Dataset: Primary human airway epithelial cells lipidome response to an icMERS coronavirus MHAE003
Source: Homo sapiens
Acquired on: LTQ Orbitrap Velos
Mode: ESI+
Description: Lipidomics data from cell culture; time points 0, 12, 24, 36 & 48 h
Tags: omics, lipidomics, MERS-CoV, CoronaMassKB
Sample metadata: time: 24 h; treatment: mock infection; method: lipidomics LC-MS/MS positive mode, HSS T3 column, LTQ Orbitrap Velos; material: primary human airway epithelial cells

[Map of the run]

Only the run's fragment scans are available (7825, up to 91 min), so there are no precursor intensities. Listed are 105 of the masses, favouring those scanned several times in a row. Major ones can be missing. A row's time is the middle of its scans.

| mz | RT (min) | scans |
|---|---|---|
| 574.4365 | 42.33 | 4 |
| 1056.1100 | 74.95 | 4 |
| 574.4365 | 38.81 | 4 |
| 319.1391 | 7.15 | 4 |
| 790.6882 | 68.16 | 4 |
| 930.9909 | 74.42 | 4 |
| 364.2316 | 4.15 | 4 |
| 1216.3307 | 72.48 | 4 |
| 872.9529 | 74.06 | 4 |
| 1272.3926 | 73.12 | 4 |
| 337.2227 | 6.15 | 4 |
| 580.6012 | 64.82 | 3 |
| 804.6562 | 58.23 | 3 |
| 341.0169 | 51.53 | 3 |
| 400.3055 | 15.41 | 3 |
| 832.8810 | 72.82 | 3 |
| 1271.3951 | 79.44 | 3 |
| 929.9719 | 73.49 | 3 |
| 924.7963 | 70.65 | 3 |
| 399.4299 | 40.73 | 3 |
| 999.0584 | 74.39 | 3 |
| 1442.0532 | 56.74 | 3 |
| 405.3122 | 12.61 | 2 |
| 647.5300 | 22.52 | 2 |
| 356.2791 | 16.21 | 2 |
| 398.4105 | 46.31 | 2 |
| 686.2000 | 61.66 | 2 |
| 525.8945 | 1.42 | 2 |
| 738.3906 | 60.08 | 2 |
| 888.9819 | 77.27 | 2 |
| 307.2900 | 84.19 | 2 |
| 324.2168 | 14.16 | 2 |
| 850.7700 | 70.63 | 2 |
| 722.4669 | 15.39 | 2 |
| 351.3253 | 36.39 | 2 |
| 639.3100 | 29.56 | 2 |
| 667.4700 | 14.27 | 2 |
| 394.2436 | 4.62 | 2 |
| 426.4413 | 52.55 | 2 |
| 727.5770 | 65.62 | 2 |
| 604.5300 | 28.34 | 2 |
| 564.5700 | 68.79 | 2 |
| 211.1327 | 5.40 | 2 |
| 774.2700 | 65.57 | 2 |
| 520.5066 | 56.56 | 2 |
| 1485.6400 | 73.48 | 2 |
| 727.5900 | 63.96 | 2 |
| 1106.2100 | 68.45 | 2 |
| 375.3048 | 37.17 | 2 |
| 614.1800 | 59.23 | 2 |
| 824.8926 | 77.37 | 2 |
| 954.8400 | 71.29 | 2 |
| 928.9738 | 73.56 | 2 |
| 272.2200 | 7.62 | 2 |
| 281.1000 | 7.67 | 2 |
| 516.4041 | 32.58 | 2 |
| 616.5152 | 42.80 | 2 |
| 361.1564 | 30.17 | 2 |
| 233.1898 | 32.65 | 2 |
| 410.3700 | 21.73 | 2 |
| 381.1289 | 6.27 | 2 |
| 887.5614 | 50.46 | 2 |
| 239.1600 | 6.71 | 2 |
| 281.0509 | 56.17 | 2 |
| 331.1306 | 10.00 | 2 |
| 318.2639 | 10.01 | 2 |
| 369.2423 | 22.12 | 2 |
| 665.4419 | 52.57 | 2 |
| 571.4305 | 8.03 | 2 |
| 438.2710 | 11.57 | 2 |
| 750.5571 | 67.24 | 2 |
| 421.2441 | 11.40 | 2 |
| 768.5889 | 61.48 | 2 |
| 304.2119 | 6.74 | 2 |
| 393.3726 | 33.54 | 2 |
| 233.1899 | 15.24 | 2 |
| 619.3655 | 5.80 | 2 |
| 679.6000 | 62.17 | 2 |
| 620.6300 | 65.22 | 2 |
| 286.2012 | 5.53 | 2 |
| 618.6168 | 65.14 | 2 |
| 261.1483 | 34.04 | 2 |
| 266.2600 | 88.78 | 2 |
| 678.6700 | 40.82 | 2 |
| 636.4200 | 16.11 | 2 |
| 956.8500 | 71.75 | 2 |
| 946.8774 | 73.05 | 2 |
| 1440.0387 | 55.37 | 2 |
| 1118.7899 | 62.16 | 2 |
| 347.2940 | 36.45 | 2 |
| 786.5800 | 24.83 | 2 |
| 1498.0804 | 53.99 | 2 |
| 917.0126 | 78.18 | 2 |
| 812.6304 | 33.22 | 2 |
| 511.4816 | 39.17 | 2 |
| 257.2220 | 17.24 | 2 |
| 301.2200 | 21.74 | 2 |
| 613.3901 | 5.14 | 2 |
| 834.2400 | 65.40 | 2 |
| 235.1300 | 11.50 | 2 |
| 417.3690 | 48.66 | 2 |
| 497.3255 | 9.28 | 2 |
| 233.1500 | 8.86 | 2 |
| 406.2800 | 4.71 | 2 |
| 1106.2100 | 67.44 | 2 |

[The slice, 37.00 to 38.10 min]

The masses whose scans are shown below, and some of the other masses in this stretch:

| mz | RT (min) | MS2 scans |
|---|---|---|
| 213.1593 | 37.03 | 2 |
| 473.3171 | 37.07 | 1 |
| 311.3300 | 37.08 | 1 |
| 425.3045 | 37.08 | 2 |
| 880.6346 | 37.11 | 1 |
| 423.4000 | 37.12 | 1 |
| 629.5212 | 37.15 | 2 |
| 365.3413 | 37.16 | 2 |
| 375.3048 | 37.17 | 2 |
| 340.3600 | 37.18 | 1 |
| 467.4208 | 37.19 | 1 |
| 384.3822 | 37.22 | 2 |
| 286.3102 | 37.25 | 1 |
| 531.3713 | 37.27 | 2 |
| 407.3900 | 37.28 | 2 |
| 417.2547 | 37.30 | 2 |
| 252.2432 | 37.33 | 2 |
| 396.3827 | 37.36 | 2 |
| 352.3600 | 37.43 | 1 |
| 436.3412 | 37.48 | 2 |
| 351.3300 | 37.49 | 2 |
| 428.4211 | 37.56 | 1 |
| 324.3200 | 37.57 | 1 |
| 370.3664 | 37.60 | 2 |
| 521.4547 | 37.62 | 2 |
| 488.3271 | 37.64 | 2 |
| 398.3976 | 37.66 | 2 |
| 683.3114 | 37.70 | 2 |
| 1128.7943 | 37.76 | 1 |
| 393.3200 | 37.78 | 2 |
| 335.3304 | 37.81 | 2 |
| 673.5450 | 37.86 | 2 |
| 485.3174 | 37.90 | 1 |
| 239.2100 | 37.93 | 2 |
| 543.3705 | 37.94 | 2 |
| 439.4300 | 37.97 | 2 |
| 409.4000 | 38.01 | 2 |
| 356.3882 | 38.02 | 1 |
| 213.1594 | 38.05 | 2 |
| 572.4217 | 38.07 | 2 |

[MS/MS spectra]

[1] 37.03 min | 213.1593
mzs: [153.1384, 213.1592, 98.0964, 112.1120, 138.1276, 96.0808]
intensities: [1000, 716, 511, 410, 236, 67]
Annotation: Likely formula C11H20N2O2 ([M+H]+, ion C11H21N2O2+). Estimated probability 0.90.
Peaks: 213.1592 = C11H21N2O2+ (precursor) | 153.1384 = C9H17N2+ loss of C2H4O2 | 138.1276 = C9H16N+ loss of C2H5NO2 | 112.1120 = C7H14N+ | 98.0964 = C6H12N+ | 96.0808 = C6H10N+

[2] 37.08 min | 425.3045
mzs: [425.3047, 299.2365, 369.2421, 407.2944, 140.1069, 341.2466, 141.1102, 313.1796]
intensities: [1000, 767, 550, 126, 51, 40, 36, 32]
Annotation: The ion is C28H41O3+. Estimated probability 0.94.
Peaks: 425.3047 = C28H41O3+ (precursor) | 407.2944 = C28H39O2+ loss of H2O | 369.2421 = C24H33O3+ loss of C4H8 | 341.2466 = C23H33O2+ loss of C5H8O | 313.1796 = C20H25O3+ | 299.2365 = C21H31O+

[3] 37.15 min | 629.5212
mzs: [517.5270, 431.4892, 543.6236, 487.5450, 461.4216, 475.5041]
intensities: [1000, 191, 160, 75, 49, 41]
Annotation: Likely inorganic or metal-containing ion. Estimated probability 0.80.

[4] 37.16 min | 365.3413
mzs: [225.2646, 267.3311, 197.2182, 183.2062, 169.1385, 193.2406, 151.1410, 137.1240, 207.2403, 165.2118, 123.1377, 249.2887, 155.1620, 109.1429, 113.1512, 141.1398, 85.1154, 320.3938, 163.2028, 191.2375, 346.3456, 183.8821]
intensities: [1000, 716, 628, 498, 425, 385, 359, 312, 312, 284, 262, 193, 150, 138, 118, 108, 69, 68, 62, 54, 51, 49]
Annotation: The ion is C24H45O2+. A better scan would help confirm this. Much of the strong signal is not assigned to this ion.

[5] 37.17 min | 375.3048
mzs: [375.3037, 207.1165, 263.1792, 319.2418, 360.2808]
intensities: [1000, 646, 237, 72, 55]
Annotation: Best ion formula, uncertain: C28H39+. Estimated probability 0.75.
Peaks: 375.3037 = C28H39+ (precursor) | 319.2418 = C24H31+ loss of C4H8 | 263.1792 = C20H23+ | 207.1165 = C16H15+

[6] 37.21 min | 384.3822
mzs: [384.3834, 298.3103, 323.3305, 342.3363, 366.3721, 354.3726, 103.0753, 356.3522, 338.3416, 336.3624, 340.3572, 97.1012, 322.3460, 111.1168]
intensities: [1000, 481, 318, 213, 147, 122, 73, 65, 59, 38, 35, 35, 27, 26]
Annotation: Best ion formula, uncertain: C24H50NO2+. Estimated probability 0.79.
Peaks: 384.3834 = C24H50NO2+ (precursor) | 366.3721 = C24H48NO+ loss of H2O | 356.3522 = C22H46NO2+ loss of C2H4 | 354.3726 = C23H48NO+ loss of CH2O | 342.3363 = C21H44NO2+ loss of C3H6 | 340.3572 = C22H46NO+ loss of C2H4O | 338.3416 = C22H44NO+ loss of C2H6O | 336.3624 = C23H46N+ loss of CH4O2 | 323.3305 = C22H43O+ loss of C2H7NO | 322.3460 = C22H44N+ loss of C2H6O2 | 298.3103 = C19H40NO+ loss of C5H10O | 111.1168 = C8H15+ | 103.0753 = C5H11O2+ | 97.1012 = C7H13+

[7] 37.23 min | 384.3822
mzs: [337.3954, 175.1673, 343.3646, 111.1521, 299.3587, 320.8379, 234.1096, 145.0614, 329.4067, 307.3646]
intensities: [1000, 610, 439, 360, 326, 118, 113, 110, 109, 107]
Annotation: Best ion formula, uncertain: C24H50NO2+. Much of the strong signal is not assigned to this ion.

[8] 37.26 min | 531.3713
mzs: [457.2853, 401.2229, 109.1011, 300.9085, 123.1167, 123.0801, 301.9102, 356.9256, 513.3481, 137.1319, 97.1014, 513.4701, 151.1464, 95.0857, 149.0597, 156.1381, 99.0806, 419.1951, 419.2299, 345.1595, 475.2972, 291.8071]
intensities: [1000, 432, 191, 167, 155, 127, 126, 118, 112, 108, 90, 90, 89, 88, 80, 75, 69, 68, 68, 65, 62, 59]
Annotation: Fragments with one fitting formula: 137.1319 C10H17+, 123.1167 C9H15+, 109.1011 C8H13+, 97.1014 C7H13+, 95.0857 C7H11+.

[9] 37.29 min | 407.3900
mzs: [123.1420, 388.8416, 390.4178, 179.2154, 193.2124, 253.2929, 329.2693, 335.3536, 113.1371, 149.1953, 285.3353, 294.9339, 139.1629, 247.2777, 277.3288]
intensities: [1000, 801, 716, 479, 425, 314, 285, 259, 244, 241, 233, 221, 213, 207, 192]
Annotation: The ion is C27H51O2+. A better scan would help confirm this. Much of the strong signal is not assigned to this ion.

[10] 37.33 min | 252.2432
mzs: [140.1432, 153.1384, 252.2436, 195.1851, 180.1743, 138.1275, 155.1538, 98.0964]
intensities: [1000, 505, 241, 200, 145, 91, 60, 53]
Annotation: Likely formula C15H29N3 ([M+H]+, ion C15H30N3+). Estimated probability 0.98.
Peaks: 252.2436 = C15H30N3+ (precursor) | 195.1851 = C12H23N2+ loss of C3H7N | 180.1743 = C12H22N+ loss of C3H8N2 | 155.1538 = C9H19N2+ loss of C6H11N | 153.1384 = C9H17N2+ loss of C6H13N | 140.1432 = C9H18N+ | 138.1275 = C9H16N+ | 98.0964 = C6H12N+

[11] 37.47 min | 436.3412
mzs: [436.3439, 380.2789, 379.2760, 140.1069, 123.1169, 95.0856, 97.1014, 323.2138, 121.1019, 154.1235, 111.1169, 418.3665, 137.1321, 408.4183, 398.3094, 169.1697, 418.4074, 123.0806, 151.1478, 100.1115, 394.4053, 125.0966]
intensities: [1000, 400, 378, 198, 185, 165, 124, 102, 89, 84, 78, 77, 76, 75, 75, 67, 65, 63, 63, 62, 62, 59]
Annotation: Best ion formula, uncertain: C26H46NO4+. Estimated probability 0.63.
Peaks: 436.3439 = C26H46NO4+ (precursor) | 380.2789 = C22H38NO4+ loss of C4H8 | 154.1235 = C9H16NO+ | 151.1478 = C11H19+ | 140.1069 = C8H14NO+ | 137.1321 = C10H17+ | 125.0966 = C8H13O+ | 123.1169 = C9H15+ | 123.0806 = C8H11O+ | 121.1019 = C9H13+ | 111.1169 = C8H15+ | 100.1115 = C6H14N+ | 97.1014 = C7H13+ | 95.0856 = C7H11+

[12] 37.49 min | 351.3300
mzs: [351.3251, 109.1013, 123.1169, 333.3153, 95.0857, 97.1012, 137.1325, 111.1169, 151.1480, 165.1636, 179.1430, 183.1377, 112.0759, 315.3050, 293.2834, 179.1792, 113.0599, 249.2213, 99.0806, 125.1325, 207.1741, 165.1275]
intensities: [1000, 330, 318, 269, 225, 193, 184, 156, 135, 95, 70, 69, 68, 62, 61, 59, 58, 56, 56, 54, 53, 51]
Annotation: Fragments with one fitting formula: 151.1480 C11H19+, 137.1325 C10H17+, 125.1325 C9H17+, 123.1169 C9H15+, 111.1169 C8H15+, 109.1013 C8H13+, 97.1012 C7H13+, 95.0857 C7H11+.

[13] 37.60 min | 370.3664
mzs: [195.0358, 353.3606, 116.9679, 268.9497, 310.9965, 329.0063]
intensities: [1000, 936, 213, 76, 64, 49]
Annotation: Best ion formula, uncertain: C23H48NO2+. This ion alone may not settle the call. Much of the strong signal is not assigned to this ion.

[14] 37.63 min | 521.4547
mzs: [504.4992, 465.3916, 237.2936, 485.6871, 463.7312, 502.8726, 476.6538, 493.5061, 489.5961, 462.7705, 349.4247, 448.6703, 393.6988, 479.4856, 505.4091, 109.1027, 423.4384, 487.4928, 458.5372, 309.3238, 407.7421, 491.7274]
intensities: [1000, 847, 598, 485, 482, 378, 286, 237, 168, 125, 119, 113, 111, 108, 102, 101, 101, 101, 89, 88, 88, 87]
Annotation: The ion is C33H61O4+. A better scan would help confirm this.

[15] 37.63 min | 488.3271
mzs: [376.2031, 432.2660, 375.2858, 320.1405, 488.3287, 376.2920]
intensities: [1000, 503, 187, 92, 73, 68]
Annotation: Likely formula C29H46NO3P ([M+H]+, ion C29H47NO3P+). Estimated probability 0.83.
Peaks: 488.3287 = C29H47NO3P+ (precursor) | 432.2660 = C25H39NO3P+ loss of C4H8 | 376.2031 = C21H31NO3P+ | 320.1405 = C17H23NO3P+
Candidates for C29H46NO3P [M+H]+, with the chance of each: 0.10 CC(C)(C)c1cc(Nc2cc(C(C)(C)C)cc(C(C)(C)C)c2OP(C)(=O)O)cc(C(C)(C)C)c1 | 0.90 none of these

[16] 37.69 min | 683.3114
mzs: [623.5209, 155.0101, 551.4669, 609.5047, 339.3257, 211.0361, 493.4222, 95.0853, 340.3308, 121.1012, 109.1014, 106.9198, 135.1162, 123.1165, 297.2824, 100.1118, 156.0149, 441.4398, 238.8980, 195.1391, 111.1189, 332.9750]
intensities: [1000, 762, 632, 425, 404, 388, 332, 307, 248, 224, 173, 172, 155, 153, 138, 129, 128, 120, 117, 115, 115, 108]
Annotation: Fragments with one fitting formula: 135.1162 C10H15+, 123.1165 C9H15+, 121.1012 C9H13+, 109.1014 C8H13+, 100.1118 C6H14N+, 95.0853 C7H11+.

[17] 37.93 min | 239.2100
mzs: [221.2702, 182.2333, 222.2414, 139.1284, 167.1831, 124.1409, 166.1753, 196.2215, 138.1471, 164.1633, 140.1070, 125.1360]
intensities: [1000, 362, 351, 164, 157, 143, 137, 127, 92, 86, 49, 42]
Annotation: The ion is C14H27N2O+. A better scan would help confirm this. Much of the strong signal is not assigned to this ion.

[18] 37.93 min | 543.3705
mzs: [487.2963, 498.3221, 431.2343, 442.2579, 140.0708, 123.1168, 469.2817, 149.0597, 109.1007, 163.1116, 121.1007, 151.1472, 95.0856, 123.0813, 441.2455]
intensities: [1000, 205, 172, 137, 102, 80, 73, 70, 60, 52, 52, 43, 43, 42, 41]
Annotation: Fragments with one fitting formula: 123.1168 C9H15+, 121.1007 C9H13+, 109.1007 C8H13+.

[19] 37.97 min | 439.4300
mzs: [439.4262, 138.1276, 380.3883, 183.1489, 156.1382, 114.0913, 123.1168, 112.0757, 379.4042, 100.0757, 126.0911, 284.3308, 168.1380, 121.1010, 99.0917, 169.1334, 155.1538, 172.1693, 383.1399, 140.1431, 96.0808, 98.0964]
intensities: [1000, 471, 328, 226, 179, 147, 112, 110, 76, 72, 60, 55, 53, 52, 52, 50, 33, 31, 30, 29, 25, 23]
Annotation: Fragments with one fitting formula: 155.1538 C9H19N2+, 140.1431 C9H18N+, 138.1276 C9H16N+, 123.1168 C9H15+, 121.1010 C9H13+, 99.0917 C5H11N2+, 96.0808 C6H10N+.

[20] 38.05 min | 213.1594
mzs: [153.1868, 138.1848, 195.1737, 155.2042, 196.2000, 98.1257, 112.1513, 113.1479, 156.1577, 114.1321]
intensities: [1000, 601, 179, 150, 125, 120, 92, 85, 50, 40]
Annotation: Best ion formula, uncertain: C11H21N2O2+. A better scan would help confirm this. Much of the strong signal is not assigned to this ion.

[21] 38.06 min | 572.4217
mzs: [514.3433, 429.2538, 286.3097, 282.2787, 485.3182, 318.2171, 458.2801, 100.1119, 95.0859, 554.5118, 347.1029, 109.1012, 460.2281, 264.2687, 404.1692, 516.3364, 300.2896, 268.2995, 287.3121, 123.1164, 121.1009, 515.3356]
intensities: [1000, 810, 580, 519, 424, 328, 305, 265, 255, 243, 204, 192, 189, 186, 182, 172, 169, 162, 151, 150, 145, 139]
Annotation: Fragments with one fitting formula: 123.1164 C9H15+, 121.1009 C9H13+, 109.1012 C8H13+, 100.1119 C6H14N+, 95.0859 C7H11+.

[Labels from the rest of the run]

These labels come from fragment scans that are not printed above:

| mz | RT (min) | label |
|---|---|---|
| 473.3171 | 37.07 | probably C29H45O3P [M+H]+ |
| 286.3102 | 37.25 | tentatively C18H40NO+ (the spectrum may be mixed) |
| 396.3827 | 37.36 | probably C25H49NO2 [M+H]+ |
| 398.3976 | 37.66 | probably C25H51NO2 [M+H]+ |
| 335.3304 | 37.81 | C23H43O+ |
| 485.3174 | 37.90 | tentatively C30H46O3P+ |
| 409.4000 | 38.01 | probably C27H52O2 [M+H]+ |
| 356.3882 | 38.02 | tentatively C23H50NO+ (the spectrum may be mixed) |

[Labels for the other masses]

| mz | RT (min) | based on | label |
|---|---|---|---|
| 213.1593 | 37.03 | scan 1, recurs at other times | probably C11H20N2O2 [M+H]+ (perhaps background, or a peak's tail) |
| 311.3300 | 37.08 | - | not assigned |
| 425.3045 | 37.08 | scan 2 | C28H41O3+ |
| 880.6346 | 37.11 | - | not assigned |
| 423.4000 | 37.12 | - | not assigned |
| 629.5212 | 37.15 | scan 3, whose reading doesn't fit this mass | not assigned |
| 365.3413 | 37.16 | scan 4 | probably C24H45O2+ (the spectrum may be mixed) |
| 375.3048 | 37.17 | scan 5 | tentatively C28H39+ |
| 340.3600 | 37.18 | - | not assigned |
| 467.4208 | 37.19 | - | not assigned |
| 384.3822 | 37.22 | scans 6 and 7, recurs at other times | tentatively C24H50NO2+ (perhaps background, or a peak's tail) |
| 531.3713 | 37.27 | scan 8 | not assigned |
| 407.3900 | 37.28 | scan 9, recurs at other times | probably C27H51O2+ (the spectrum may be mixed) (perhaps background, or a peak's tail) |
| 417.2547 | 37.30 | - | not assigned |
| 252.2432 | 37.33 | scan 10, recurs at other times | probably C15H29N3 [M+H]+ (perhaps background, or a peak's tail) |
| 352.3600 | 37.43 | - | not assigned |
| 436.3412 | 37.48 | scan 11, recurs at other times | tentatively C26H46NO4+ (perhaps background, or a peak's tail) |
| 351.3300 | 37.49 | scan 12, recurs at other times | not assigned (perhaps background, or a peak's tail) |
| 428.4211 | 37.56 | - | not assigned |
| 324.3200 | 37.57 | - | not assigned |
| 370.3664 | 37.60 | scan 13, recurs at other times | tentatively C23H48NO2+ (the spectrum may be mixed) (perhaps background, or a peak's tail) |
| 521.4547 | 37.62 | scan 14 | probably C33H61O4+ |
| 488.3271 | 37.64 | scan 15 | probably C29H46NO3P [M+H]+ |
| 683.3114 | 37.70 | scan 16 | not assigned |
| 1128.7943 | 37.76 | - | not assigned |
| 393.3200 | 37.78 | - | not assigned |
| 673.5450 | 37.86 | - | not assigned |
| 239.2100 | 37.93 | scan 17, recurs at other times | probably C14H27N2O+ (the spectrum may be mixed) (perhaps background, or a peak's tail) |
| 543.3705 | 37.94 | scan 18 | not assigned |
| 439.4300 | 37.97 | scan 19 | not assigned |
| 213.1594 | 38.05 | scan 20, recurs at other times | tentatively C11H21N2O2+ (the spectrum may be mixed) (perhaps background, or a peak's tail) |
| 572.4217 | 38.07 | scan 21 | not assigned |